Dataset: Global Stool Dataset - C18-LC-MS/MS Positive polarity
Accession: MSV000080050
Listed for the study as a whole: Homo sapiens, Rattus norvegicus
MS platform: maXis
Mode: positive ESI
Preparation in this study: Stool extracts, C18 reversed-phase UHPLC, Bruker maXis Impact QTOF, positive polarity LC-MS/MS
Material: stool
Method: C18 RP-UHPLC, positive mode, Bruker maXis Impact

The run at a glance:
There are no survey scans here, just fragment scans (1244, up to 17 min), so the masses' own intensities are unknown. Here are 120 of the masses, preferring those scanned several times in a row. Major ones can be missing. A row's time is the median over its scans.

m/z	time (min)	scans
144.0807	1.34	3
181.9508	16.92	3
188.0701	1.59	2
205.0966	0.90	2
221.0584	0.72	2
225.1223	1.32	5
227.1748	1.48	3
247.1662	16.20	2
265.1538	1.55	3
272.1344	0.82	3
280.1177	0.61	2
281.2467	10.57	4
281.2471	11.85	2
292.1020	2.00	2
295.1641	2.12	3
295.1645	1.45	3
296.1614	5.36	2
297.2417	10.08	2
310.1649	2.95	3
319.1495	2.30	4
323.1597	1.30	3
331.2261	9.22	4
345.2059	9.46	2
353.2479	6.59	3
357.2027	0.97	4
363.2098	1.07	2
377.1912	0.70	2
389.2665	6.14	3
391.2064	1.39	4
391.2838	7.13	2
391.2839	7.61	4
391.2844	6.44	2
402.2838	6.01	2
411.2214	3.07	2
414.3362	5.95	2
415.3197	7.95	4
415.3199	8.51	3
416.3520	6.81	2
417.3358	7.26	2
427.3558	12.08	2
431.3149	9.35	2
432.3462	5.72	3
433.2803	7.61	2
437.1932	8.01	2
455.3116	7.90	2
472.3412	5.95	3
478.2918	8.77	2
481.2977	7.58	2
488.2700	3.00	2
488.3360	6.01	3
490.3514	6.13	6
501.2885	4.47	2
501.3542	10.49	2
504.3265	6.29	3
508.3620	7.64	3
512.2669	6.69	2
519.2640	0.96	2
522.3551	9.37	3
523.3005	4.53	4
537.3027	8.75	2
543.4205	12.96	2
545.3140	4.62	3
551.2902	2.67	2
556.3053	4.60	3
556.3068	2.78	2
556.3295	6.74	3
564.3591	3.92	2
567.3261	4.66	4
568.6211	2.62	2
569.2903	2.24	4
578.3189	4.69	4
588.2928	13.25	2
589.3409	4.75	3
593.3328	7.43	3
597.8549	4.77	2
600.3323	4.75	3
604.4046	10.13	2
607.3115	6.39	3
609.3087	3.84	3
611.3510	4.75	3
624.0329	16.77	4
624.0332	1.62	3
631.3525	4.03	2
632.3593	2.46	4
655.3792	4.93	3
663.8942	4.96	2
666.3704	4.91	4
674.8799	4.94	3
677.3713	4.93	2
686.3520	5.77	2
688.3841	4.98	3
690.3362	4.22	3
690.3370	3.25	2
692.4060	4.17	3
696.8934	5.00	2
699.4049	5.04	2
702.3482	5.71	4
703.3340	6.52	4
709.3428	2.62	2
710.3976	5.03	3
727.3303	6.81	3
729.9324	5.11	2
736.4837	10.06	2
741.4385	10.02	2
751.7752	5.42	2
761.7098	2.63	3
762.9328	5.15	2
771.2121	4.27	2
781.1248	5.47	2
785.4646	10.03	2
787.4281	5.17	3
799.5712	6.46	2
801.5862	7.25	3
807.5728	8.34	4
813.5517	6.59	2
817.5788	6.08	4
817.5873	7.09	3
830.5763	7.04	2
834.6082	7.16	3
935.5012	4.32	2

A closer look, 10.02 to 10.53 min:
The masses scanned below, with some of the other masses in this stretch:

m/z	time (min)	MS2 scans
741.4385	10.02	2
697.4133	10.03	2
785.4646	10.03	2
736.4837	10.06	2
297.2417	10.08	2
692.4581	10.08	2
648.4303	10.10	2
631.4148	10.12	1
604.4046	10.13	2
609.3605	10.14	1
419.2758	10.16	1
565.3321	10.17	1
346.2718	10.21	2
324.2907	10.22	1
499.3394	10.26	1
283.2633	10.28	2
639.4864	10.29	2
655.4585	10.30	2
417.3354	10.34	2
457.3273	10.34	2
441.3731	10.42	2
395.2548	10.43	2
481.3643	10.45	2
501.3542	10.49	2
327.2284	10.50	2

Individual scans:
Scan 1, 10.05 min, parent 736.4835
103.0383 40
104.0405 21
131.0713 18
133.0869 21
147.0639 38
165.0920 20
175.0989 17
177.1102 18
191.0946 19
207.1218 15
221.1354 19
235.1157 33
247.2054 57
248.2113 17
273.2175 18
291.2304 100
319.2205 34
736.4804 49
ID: Tentative composition C37H70NO13+.
Assigned peaks: 103.0383 C4H7O3+; 147.0639 C6H11O4+; 175.0989 C11H13NO+•; 191.0946 C11H13NO2+•; 207.1218 C9H19O5+; 235.1157 C10H19O6+; 247.2054 C17H27O+; 291.2304 C19H31O2+; 736.4804 precursor

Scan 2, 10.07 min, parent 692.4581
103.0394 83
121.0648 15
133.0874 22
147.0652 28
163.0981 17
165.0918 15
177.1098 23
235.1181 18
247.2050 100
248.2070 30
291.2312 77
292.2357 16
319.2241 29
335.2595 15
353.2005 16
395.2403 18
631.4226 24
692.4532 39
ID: Composition C35H66NO12+; not identified further.
Assigned peaks: 103.0394 C4H7O3+; 121.0648 C8H9O+; 147.0652 C6H11O4+; 163.0981 C10H13NO+•; 235.1181 C10H19O6+; 247.2050 C17H27O+; 291.2312 C19H31O2+; 319.2241 C20H31O3+; 335.2595 C24H33N+•; 631.4226 C33H61NO10+•; 692.4532 precursor

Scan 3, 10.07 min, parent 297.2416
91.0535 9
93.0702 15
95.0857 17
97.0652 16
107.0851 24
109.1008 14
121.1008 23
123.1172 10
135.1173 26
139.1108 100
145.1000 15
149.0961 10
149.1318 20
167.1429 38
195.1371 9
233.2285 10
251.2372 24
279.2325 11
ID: Composition C18H33O3+; not identified further.
Assigned peaks: 91.0535 C7H7+; 93.0702 C7H9+; 95.0857 C7H11+; 97.0652 C6H9O+; 107.0851 C8H11+; 109.1008 C8H13+; 121.1008 C9H13+; 123.1172 C9H15+; 135.1173 C10H15+; 139.1108 C9H15O+; 145.1000 C11H13+; 149.0961 C10H13O+; 149.1318 C11H17+; 167.1429 C11H19O+; 195.1371 C12H19O2+; 251.2372 C17H31O+; 279.2325 C18H31O2+

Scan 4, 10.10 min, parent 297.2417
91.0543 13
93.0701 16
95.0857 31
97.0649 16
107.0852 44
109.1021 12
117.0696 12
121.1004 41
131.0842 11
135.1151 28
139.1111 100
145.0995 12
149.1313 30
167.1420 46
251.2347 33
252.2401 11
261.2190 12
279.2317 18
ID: Composition C18H33O3+; not identified further.
Assigned peaks: 91.0543 C7H7+; 93.0701 C7H9+; 95.0857 C7H11+; 97.0649 C6H9O+; 107.0852 C8H11+; 117.0696 C9H9+; 121.1004 C9H13+; 131.0842 C10H11+; 139.1111 C9H15O+; 145.0995 C11H13+; 149.1313 C11H17+; 167.1420 C11H19O+; 251.2347 C17H31O+; 261.2190 C18H29O+; 279.2317 C18H31O2+

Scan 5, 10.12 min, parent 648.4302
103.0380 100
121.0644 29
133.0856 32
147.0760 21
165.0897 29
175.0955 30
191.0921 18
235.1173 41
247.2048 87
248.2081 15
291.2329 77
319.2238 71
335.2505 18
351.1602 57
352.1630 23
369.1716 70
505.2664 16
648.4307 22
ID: C33H62NO11+; most likely C33H58O11 as [M+NH4]+. No structure assigned.
Structure candidates for C33H58O11 [M+NH4]+, most likely first: CCCCCCCCCc1ccc(OCCOCCOCCOCCOCCOCCOCCOCCOCC(=O)O)cc1 (in silico) 19%; CCC(C)CCC(CC)c1ccc(OCCOCCOCCOCCOCCOCCOCCOCCOCC(=O)O)cc1 5%; none of these 76%
Assigned peaks: 103.0380 C4H7O3+; 121.0644 C8H9O+; 133.0856 C6H13O3+; 165.0897 C10H13O2+; 175.0955 C8H15O4+; 191.0921 C8H15O5+; 235.1173 C10H19O6+; 247.2048 C17H27O+; 291.2329 C19H31O2+; 319.2238 C20H31O3+; 369.1716 C15H29O10+; 648.4307 precursor

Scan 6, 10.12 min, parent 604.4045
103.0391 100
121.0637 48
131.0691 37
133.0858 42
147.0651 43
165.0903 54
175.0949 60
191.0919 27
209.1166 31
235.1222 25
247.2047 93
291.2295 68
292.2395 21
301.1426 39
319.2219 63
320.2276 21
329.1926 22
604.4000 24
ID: Tentative composition C31H58NO10+.
Assigned peaks: 103.0391 C4H7O3+; 121.0637 C8H9O+; 131.0691 C6H11O3+; 133.0858 C6H13O3+; 147.0651 C6H11O4+; 165.0903 C10H13O2+; 175.0949 C8H15O4+; 191.0919 C8H15O5+; 209.1166 C12H17O3+; 247.2047 C17H27O+; 291.2295 C19H31O2+; 292.2395 C19H32O2+•; 301.1426 C18H21O4+; 329.1926 C17H29O6+; 604.4000 precursor

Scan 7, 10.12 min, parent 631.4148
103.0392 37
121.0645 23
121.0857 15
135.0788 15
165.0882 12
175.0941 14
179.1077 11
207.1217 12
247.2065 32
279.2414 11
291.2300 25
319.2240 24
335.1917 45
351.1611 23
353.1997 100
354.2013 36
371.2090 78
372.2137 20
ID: By mass alone: 121.0857 C5H13O3+, 103.0392 C4H7O3+.

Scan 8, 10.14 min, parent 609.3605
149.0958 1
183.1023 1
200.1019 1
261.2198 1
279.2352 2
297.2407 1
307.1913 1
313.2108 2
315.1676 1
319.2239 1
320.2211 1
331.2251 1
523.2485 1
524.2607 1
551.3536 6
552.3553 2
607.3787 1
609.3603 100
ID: C31H54NaO10+; most likely C31H54O10 as [M+Na]+. No structure assigned. Another ion of the same compound would help confirm this.
Assigned peaks: 149.0958 C10H13O+; 183.1023 C10H15O3+; 307.1913 C18H27O4+; 313.2108 C19H30NaO2+; 523.2485 C25H40NaO10+; 524.2607 C25H41NaO10+•; 609.3603 precursor

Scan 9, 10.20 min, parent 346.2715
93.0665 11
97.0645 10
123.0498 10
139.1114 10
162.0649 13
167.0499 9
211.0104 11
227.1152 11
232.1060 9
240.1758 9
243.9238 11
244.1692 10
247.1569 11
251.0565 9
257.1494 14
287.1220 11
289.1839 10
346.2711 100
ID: Tentative composition C22H36NO2+. This scan alone may not settle the call.

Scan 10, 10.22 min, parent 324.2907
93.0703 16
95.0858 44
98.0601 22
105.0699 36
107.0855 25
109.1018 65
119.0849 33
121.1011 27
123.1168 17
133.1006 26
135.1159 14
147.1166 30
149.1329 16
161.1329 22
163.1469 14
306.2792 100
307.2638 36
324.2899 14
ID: Tentatively the lipid NAE 18:2 (C20H37NO2, [M+H]+).
Assigned peaks: 93.0703 C7H9+; 95.0858 C7H11+; 98.0601 C5H8NO+; 105.0699 C8H9+; 107.0855 C8H11+; 109.1018 C8H13+; 119.0849 C9H11+; 121.1011 C9H13+; 123.1168 C9H15+; 133.1006 C10H13+; 135.1159 C10H15+; 147.1166 C11H15+; 149.1329 C11H17+; 161.1329 C12H17+; 163.1469 C12H19+; 306.2792 C20H36NO+; 307.2638 C20H35O2+; 324.2899 precursor

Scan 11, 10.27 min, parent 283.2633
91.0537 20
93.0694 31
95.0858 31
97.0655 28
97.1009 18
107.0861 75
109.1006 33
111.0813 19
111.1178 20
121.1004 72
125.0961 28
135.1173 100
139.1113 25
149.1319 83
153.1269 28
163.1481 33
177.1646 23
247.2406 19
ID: C18H35O2+; most likely C18H34O2 as [M+H]+. No structure assigned.
Assigned peaks: 91.0537 C7H7+; 93.0694 C7H9+; 95.0858 C7H11+; 97.0655 C6H9O+; 97.1009 C7H13+; 107.0861 C8H11+; 109.1006 C8H13+; 111.0813 C7H11O+; 121.1004 C9H13+; 125.0961 C8H13O+; 135.1173 C10H15+; 139.1113 C9H15O+; 149.1319 C11H17+; 153.1269 C10H17O+; 247.2406 C18H31+

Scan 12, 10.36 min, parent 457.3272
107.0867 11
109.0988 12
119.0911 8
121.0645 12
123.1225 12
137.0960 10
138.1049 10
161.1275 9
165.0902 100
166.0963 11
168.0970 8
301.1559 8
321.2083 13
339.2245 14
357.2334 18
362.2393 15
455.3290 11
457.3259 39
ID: Tentative composition C29H45O4+. This scan alone may not settle the call.

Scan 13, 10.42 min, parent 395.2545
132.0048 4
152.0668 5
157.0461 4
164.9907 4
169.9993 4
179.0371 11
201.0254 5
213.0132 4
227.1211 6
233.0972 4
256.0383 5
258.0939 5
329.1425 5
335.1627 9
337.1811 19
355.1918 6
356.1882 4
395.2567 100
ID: Tentative composition C24H36NaO3+. Another ion of the same compound would help confirm this.

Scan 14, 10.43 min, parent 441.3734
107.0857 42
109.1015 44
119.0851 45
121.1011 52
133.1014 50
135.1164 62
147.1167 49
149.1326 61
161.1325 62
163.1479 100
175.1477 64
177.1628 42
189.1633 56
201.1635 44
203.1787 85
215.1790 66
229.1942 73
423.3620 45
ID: [M+H]+ of Soyaspongenol C (C30H48O2); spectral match. CC1(C)C=CC2(C)CCC3(C)C(=CCC4C5(C)CCC(O)C(C)(CO)C5CCC43C)C2C1.
Assigned peaks: 107.0857 C8H11+; 109.1015 C8H13+; 119.0851 C9H11+; 121.1011 C9H13+; 133.1014 C10H13+; 135.1164 C10H15+; 147.1167 C11H15+; 149.1326 C11H17+; 161.1325 C12H17+; 163.1479 C12H19+; 175.1477 C13H19+; 177.1628 C13H21+; 189.1633 C14H21+; 201.1635 C15H21+; 203.1787 C15H23+; 215.1790 C16H23+; 229.1942 C17H25+; 423.3620 C30H47O+

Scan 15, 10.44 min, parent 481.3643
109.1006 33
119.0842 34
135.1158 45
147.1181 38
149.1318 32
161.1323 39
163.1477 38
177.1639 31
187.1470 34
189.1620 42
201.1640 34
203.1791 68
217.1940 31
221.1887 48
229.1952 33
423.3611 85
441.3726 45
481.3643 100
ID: C30H50NaO3+; most likely C30H50O3 as [M+Na]+. No structure assigned.
Assigned peaks: 109.1006 C8H13+; 119.0842 C9H11+; 135.1158 C10H15+; 149.1318 C11H17+; 161.1323 C12H17+; 163.1477 C12H19+; 177.1639 C13H21+; 187.1470 C14H19+; 201.1640 C15H21+; 203.1791 C15H23+; 217.1940 C16H25+; 221.1887 C15H25O+; 229.1952 C17H25+; 441.3726 C30H49O2+; 481.3643 precursor

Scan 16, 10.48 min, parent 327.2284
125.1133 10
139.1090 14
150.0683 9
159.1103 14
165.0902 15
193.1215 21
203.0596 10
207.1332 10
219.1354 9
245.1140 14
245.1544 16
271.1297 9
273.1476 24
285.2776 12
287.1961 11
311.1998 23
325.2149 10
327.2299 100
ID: Tentative composition C20H32NaO2+.

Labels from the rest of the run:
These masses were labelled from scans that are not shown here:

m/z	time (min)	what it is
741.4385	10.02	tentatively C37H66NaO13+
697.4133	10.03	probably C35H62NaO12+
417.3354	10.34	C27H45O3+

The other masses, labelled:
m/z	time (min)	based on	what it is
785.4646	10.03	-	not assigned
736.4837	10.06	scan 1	tentatively C37H70NO13+
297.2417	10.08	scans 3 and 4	C18H33O3+
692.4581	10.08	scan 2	C35H66NO12+
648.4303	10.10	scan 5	probably C33H58O11 [M+NH4]+
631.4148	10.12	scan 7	not assigned
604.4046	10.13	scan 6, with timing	probably [M+NH4]+ of the molecule that gives 609.3605 (C31H54O10)
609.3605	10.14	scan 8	probably C31H54O10 [M+Na]+
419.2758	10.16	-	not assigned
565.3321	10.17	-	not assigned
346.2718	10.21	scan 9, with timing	tentatively C22H36NO2+, though it may just be [M+Na]+ of the molecule that gives 324.2907 (tentatively NAE 18:2)
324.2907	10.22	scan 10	tentatively NAE 18:2, C20H37NO2 [M+H]+
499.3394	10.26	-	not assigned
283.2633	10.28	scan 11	probably C18H34O2 [M+H]+
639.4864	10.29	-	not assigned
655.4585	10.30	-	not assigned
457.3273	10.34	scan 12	tentatively C29H45O4+
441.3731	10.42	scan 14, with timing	putatively Soyaspongenol C, C30H48O2 [M+H]+, though it may just be [M+H-H2O]+ of the molecule that gives 481.3643 (C30H50O3)
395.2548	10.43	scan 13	tentatively C24H36NaO3+
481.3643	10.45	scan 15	probably C30H50O3 [M+Na]+
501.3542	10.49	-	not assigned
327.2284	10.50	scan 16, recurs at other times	tentatively C20H32NaO2+ (perhaps background, or a peak's tail)

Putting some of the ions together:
- At 10.14 min, 2 masses probably come from one molecule, C31H54O10: 609.3605 [M+Na]+ and 604.4046 [M+NH4]+.